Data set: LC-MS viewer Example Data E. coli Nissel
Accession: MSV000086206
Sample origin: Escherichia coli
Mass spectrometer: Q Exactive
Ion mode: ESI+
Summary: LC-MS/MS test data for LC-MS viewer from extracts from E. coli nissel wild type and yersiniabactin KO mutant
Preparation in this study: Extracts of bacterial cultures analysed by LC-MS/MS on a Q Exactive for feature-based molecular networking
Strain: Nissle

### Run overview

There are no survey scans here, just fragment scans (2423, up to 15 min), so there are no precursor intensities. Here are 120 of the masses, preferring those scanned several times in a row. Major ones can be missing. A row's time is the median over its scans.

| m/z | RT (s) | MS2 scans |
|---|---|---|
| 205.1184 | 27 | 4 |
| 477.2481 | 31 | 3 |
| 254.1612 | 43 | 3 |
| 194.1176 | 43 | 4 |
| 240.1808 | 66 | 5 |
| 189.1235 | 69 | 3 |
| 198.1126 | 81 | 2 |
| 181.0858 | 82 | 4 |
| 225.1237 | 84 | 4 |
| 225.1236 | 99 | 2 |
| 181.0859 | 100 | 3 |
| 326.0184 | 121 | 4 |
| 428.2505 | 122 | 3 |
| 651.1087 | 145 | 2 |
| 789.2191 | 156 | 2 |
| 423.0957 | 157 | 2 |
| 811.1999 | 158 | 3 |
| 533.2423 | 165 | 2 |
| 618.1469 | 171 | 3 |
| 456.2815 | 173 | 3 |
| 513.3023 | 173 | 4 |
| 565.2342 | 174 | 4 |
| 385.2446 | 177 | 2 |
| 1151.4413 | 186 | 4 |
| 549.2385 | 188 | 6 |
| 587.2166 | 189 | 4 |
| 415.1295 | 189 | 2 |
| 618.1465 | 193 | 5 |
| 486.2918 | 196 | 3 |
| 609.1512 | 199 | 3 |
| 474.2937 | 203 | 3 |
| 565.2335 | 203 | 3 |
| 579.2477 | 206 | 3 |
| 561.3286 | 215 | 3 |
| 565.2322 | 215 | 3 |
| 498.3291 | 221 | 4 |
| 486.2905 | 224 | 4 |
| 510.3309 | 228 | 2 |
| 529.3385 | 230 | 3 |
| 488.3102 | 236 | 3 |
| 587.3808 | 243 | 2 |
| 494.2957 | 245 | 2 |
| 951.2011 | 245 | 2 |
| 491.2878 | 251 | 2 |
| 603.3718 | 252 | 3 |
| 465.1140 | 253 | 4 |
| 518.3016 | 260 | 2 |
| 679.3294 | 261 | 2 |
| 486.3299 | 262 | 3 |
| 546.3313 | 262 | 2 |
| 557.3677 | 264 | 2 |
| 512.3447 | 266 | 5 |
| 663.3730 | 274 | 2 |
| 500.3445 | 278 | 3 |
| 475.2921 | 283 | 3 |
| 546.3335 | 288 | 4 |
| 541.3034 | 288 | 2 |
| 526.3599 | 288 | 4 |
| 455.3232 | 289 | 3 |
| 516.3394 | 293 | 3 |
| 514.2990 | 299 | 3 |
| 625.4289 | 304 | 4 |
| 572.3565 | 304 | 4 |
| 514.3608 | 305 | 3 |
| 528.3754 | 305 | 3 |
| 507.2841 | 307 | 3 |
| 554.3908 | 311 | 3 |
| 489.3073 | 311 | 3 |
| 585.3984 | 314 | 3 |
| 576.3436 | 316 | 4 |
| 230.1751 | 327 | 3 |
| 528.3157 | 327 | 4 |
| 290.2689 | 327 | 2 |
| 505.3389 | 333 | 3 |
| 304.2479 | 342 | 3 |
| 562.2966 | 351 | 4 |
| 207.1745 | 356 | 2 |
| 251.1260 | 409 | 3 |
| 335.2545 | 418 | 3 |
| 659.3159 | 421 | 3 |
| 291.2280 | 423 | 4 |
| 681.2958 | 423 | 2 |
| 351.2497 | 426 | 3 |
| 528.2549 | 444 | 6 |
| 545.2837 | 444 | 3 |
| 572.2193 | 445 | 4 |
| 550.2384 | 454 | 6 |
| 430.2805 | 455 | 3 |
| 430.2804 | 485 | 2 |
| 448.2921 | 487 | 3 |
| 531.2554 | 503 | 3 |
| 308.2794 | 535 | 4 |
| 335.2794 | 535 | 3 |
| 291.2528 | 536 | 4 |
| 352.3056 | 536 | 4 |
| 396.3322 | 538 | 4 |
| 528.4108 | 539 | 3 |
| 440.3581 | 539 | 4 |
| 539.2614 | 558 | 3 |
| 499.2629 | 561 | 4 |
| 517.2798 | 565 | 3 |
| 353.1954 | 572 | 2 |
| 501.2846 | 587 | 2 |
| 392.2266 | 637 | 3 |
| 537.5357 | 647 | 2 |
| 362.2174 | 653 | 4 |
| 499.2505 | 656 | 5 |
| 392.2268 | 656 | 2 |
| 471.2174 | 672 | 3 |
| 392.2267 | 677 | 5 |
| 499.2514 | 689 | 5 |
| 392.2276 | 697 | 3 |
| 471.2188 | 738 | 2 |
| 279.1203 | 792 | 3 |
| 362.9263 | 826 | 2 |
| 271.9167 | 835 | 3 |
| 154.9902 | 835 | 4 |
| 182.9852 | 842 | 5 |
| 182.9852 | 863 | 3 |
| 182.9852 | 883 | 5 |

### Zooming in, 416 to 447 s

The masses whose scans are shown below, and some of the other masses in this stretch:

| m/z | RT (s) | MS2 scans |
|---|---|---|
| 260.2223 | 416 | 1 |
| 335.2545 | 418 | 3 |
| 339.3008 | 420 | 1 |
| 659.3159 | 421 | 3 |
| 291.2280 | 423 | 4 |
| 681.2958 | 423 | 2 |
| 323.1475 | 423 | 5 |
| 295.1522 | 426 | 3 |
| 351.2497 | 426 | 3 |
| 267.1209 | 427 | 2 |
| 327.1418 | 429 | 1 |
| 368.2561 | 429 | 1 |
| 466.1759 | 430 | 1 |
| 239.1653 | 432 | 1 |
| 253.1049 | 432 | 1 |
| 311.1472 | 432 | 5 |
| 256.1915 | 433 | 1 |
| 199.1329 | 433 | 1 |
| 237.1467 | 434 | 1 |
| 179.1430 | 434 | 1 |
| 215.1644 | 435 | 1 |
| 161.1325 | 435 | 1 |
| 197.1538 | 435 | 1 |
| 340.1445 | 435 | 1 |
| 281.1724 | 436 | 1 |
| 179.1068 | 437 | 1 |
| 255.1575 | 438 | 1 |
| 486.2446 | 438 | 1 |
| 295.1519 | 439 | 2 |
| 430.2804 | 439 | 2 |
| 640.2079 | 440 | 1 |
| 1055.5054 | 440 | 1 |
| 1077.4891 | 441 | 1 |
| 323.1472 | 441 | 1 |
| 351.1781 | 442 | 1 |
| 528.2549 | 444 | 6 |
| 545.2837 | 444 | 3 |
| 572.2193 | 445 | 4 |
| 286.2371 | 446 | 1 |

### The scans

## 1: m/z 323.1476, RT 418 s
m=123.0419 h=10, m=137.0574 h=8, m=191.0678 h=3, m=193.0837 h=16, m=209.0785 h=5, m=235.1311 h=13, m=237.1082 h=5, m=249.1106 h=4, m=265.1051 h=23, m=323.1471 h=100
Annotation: Likely formula C15H24O6 ([M+Na]+, ion C15H24NaO6+).

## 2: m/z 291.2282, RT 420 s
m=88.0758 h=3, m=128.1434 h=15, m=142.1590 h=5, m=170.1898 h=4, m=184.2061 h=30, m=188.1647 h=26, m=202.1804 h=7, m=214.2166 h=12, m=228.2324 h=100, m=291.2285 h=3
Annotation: Tentative composition C14H31N2O4+. This scan alone may not settle the call.

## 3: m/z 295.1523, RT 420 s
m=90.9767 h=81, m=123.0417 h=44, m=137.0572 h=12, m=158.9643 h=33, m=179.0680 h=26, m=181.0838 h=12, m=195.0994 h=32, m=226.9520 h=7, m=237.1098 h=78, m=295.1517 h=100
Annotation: Tentative composition C14H24NaO5+.

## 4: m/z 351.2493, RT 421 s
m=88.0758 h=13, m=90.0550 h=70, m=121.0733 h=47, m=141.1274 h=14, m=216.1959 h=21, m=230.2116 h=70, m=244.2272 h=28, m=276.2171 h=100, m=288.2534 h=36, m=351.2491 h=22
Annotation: Precursor loses C2H5NO2 to 276.2171. Tentative composition C16H35N2O6+. This scan alone may not settle the call.

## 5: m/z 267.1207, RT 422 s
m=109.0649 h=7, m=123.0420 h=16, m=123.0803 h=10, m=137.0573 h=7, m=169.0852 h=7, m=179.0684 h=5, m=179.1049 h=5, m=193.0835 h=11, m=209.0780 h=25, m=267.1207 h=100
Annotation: Likely formula C12H20O5 ([M+Na]+, ion C12H20NaO5+).

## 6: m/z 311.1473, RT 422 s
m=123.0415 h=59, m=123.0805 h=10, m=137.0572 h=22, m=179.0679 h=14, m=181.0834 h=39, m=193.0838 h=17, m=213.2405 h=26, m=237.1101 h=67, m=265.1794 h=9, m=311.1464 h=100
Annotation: Likely formula C14H24O6 ([M+Na]+, ion C14H24NaO6+).

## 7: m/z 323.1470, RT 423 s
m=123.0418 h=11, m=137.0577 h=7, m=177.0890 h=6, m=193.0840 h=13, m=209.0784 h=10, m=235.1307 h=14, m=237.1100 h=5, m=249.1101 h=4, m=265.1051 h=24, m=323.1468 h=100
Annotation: Precursor loses C6H10O4 to 177.0890. Likely formula C15H24O6 ([M+Na]+, ion C15H24NaO6+).

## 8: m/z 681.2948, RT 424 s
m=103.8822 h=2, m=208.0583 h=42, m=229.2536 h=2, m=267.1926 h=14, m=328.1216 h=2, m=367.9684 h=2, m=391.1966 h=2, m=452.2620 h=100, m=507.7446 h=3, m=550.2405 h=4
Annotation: Formula candidates: C28H50NaO17+, score 0.17.

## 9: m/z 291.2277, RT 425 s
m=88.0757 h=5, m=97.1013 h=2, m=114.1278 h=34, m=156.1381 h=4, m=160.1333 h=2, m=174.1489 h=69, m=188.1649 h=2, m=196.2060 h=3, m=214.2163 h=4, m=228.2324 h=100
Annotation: Tentative composition C14H31N2O4+.

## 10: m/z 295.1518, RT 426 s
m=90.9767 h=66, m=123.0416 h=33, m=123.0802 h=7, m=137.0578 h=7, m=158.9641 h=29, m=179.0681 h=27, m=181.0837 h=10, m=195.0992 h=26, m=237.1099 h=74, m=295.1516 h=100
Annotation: Tentative composition C14H24NaO5+.

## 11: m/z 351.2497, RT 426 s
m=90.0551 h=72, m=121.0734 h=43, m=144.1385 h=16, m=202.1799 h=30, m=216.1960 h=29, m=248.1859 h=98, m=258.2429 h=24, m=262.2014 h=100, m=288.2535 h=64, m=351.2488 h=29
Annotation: Tentative composition C16H35N2O6+.

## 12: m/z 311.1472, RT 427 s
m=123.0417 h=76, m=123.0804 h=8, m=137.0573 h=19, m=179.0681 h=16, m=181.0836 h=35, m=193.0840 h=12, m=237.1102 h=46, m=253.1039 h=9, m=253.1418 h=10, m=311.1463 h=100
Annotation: Likely formula C14H24O6 ([M+Na]+, ion C14H24NaO6+).

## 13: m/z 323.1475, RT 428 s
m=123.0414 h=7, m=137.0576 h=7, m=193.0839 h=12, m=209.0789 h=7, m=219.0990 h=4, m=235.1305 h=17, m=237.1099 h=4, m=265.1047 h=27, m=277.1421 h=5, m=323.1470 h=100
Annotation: Precursor loses CH2O2 to 277.1421. Likely formula C15H24O6 ([M+Na]+, ion C15H24NaO6+).

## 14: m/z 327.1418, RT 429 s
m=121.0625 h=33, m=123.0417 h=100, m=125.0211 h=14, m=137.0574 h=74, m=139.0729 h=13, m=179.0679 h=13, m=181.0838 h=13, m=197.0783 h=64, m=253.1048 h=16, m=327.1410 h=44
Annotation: Precursor loses C6H10O4 to 181.0838. Likely formula C14H24O7 ([M+Na]+, ion C14H24NaO7+).

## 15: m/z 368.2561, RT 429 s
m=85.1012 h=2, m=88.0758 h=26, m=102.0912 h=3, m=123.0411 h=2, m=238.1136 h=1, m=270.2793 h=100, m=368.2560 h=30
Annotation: Precursor loses H3PO4 to 270.2793. Likely formula C17H38NO5P ([M+H]+, ion C17H39NO5P+).

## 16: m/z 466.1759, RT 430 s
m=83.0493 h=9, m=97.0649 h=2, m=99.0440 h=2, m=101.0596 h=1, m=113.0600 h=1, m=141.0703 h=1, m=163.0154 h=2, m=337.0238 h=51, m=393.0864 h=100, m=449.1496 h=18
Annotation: Precursor loses NH3 to 449.1496. By mass alone: 83.0493 C5H7O+. Formula candidates: C19H34NO8P2+, score 0.22.

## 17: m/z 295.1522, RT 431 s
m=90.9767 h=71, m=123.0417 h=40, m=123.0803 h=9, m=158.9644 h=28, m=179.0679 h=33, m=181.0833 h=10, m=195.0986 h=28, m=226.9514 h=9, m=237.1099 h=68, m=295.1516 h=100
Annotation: Tentative composition C14H24NaO5+.

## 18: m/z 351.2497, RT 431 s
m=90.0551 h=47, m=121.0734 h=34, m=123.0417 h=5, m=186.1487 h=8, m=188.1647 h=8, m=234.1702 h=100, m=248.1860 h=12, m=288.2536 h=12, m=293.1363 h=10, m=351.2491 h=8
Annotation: Tentative composition C16H35N2O6+. This scan alone may not settle the call.

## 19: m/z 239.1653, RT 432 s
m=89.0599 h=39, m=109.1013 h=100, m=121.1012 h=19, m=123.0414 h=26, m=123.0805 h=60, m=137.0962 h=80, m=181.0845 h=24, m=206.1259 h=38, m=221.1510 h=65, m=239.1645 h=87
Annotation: Likely formula C14H22O3 ([M+H]+, ion C14H23O3+).

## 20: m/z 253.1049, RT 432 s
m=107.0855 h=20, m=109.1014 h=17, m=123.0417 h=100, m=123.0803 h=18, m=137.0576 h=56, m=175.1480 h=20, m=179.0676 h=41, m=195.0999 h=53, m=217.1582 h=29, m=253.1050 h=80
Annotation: Tentative composition C11H18NaO5+.

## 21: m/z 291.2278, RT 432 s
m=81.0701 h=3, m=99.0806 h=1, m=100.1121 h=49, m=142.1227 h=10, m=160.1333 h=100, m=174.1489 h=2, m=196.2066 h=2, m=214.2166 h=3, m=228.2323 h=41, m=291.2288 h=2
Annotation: Tentative composition C14H31N2O4+. This scan alone may not settle the call.

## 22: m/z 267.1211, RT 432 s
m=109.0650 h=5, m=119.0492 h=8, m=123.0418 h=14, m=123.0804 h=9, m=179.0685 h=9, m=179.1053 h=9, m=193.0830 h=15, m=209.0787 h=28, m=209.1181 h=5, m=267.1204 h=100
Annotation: Likely formula C12H20O5 ([M+Na]+, ion C12H20NaO5+).

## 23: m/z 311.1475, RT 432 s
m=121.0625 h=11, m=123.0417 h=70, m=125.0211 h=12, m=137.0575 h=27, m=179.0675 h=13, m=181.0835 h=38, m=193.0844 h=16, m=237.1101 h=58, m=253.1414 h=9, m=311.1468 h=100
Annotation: Likely formula C14H24O6 ([M+Na]+, ion C14H24NaO6+).

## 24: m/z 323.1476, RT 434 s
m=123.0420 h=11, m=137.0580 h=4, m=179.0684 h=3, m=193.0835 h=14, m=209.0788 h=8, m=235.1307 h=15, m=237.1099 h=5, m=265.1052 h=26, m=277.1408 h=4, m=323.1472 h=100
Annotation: Likely formula C15H24O6 ([M+Na]+, ion C15H24NaO6+).

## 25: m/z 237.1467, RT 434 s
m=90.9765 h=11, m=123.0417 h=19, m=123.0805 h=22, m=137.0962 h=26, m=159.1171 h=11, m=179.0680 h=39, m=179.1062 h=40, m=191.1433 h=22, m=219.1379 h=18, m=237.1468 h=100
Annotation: Likely formula C12H22O3 ([M+Na]+, ion C12H22NaO3+). Another ion of the same compound would help confirm this.

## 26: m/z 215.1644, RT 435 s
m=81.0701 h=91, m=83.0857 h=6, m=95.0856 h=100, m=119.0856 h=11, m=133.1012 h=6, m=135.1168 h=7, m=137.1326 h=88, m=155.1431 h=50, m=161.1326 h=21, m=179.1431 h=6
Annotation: Comes out with scan 25, and together they fit one molecule, C12H22O3, as [M+Na]+ there and [M+H]+ here. The ion is then C12H23O3+.

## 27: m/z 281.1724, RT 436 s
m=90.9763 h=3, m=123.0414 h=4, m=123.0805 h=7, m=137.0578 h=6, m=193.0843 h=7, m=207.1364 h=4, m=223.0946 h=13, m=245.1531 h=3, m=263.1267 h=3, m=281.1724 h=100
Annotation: Likely formula C14H26O4 ([M+Na]+, ion C14H26NaO4+).

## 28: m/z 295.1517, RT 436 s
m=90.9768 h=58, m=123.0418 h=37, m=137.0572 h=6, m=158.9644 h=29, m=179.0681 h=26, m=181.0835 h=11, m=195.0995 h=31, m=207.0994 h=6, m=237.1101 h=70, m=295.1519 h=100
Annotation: Tentative composition C14H24NaO5+.

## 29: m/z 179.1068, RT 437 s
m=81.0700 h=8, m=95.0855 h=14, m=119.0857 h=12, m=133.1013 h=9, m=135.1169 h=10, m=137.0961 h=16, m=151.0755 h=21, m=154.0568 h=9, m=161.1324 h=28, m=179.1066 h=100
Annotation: Precursor loses C2H4 to 151.0755, C2H2O to 137.0961, CO2 to 135.1169, C2H4O2 to 119.0857. Likely formula C11H14O2 ([M+H]+, ion C11H15O2+).

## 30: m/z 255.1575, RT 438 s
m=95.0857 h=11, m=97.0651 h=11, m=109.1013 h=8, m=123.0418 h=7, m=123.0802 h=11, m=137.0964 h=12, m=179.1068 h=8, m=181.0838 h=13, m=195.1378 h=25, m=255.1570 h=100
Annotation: By mass alone: 137.0964 C9H13O+, 109.1013 C8H13+, 97.0651 C6H9O+, 95.0857 C7H11+.

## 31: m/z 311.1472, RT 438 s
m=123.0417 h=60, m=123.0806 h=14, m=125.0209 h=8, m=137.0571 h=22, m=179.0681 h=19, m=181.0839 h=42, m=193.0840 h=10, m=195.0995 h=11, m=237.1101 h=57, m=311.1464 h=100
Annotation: Likely formula C14H24O6 ([M+Na]+, ion C14H24NaO6+).

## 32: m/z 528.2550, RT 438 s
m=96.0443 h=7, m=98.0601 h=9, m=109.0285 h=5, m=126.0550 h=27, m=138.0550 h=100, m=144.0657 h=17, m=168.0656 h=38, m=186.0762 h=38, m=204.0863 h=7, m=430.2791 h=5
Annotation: Tentative composition C22H43NO11P+. Another ion of the same compound would help confirm this.

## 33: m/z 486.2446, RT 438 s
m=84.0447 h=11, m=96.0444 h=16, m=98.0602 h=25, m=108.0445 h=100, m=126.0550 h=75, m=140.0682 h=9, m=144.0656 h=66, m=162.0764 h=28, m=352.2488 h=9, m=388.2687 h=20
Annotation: Precursor loses H3PO4 to 388.2687. By mass alone: 162.0764 C6H12NO4+, 144.0656 C6H10NO3+, 126.0550 C6H8NO2+, 108.0445 C6H6NO+, 98.0602 C5H8NO+. Formula candidates: C22H36N3O9+, score 0.32.

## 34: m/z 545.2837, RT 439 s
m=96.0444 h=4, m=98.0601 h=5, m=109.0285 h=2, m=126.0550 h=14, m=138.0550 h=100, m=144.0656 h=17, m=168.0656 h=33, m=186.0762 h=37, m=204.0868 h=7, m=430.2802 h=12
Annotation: Likely formula C22H42NO11P ([M+NH4]+, ion C22H46N2O11P+).
Possible structures for C22H42NO11P [M+NH4]+ (probability): CCCCCCCCCCCC(O)CC(=O)OC1C(O)C(CO)OC(OP(=O)(O)O)C1NC(C)=O, p=28%; something else, p=72%

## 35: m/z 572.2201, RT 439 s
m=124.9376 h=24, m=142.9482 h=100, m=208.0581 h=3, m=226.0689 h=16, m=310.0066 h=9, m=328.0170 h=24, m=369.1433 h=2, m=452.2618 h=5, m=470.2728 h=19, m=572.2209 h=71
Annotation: Appears at about the same time as scan 34, and together they fit one molecule, C22H42NO11P, as [M+NH4]+ there and [M+2Na-H]+ here. From this scan alone: Formula candidates: C23H44NO9P2S+, score 0.76. The first would be C23H43NO9P2S as [M+H]+.

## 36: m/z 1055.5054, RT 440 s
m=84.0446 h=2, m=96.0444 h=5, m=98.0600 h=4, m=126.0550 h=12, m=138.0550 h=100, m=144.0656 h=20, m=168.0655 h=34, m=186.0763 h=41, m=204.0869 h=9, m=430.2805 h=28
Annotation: Comes out with scan 34, and the two masses fit one molecule, C22H42NO11P, as [M+NH4]+ there and [2M+H]+ here. So this ion is probably C44H85N2O22P2+.

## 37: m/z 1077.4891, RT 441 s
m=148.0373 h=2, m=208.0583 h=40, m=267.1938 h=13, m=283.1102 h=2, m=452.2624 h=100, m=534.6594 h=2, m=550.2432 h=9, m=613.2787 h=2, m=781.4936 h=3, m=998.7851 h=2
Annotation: Likely formula C22H42NO11P ([2M+Na]+, ion C44H84N2NaO22P2+). Another ion of the same compound would help confirm this.

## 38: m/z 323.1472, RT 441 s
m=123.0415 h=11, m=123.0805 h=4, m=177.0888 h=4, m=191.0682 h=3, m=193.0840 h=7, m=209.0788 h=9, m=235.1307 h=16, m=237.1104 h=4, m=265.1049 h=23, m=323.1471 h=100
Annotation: Precursor loses C6H10O4 to 177.0888. Likely formula C15H24O6 ([M+Na]+, ion C15H24NaO6+).

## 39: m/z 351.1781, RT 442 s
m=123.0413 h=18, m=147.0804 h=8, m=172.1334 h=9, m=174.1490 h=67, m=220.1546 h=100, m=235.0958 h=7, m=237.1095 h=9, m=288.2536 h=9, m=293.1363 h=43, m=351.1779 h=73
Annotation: Tentative composition C17H28NaO6+. This scan alone may not settle the call. Some main peaks are unassigned, so the spectrum may be mixed.

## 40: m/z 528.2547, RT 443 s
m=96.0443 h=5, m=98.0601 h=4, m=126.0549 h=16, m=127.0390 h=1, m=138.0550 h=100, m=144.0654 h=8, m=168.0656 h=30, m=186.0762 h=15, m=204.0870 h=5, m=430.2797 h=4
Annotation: Tentative composition C22H43NO11P+. Another ion of the same compound would help confirm this.

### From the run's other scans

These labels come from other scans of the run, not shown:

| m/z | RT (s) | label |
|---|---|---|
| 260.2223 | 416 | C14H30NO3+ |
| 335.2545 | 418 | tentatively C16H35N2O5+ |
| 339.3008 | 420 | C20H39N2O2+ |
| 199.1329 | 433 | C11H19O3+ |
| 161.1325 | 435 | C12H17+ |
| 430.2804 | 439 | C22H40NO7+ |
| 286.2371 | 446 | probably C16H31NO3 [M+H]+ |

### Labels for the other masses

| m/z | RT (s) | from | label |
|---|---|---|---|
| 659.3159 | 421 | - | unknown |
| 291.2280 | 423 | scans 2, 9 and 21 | tentatively C14H31N2O4+ |
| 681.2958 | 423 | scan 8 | unknown |
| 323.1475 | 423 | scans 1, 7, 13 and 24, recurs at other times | probably C15H24O6 [M+Na]+ (perhaps background, or a peak's tail) |
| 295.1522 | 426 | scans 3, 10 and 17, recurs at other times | tentatively C14H24NaO5+ (perhaps background, or a peak's tail) |
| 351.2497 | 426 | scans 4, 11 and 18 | tentatively C16H35N2O6+ |
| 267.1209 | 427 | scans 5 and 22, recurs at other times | probably C12H20O5 [M+Na]+ (perhaps background, or a peak's tail) |
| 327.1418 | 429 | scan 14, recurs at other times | probably C14H24O7 [M+Na]+ (perhaps background, or a peak's tail) |
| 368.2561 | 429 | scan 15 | probably C17H38NO5P [M+H]+ |
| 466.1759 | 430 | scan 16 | unknown |
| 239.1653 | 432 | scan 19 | probably C14H22O3 [M+H]+ |
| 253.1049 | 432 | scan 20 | tentatively C11H18NaO5+ |
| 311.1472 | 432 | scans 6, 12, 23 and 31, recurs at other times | probably C14H24O6 [M+Na]+ (perhaps background, or a peak's tail) |
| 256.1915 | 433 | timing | probably [M+NH4]+ of the molecule that gives 239.1653 (C14H22O3) |
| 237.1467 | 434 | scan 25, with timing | probably [M+Na]+ of the molecule that gives 215.1644 (C12H22O3) |
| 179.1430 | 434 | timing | probably [M+H-2H2O]+ of the molecule that gives 215.1644 (C12H22O3) |
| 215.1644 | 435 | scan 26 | probably C12H22O3 [M+H]+ |
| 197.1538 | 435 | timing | probably [M+H-H2O]+ of the molecule that gives 215.1644 (C12H22O3) |
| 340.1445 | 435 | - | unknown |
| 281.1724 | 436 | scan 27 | probably C14H26O4 [M+Na]+ |
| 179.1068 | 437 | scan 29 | probably C11H14O2 [M+H]+ |
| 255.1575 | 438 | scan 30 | unknown |
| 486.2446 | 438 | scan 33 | unknown |
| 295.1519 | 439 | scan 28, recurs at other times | tentatively C14H24NaO5+ (perhaps background, or a peak's tail) |
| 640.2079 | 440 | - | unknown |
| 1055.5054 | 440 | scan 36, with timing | probably [2M+H]+ of the molecule that gives 545.2837 (C22H42NO11P) |
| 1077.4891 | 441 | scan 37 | probably C22H42NO11P [2M+Na]+ |
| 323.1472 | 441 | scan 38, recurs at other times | probably C15H24O6 [M+Na]+ (perhaps background, or a peak's tail) |
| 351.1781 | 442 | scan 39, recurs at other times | tentatively C17H28NaO6+ (the spectrum may be mixed) (perhaps background, or a peak's tail) |
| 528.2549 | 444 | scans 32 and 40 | tentatively C22H43NO11P+ |
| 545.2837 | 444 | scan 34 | probably C22H42NO11P [M+NH4]+ |
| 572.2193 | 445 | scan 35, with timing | probably [M+2Na-H]+ of the molecule that gives 545.2837 (C22H42NO11P) |

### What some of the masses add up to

- At 432 s, 2 masses probably come from one molecule, C14H22O3: 239.1653 [M+H]+ and 256.1915 [M+NH4]+.
- At 435 s, 4 masses probably come from one molecule, C12H22O3: 215.1644 [M+H]+, 237.1467 [M+Na]+, 197.1538 [M+H-H2O]+ and 179.1430 [M+H-2H2O]+.
- At 444 s, 3 masses probably come from one molecule, C22H42NO11P: 545.2837 [M+NH4]+, 572.2193 [M+2Na-H]+ and 1055.5054 [2M+H]+.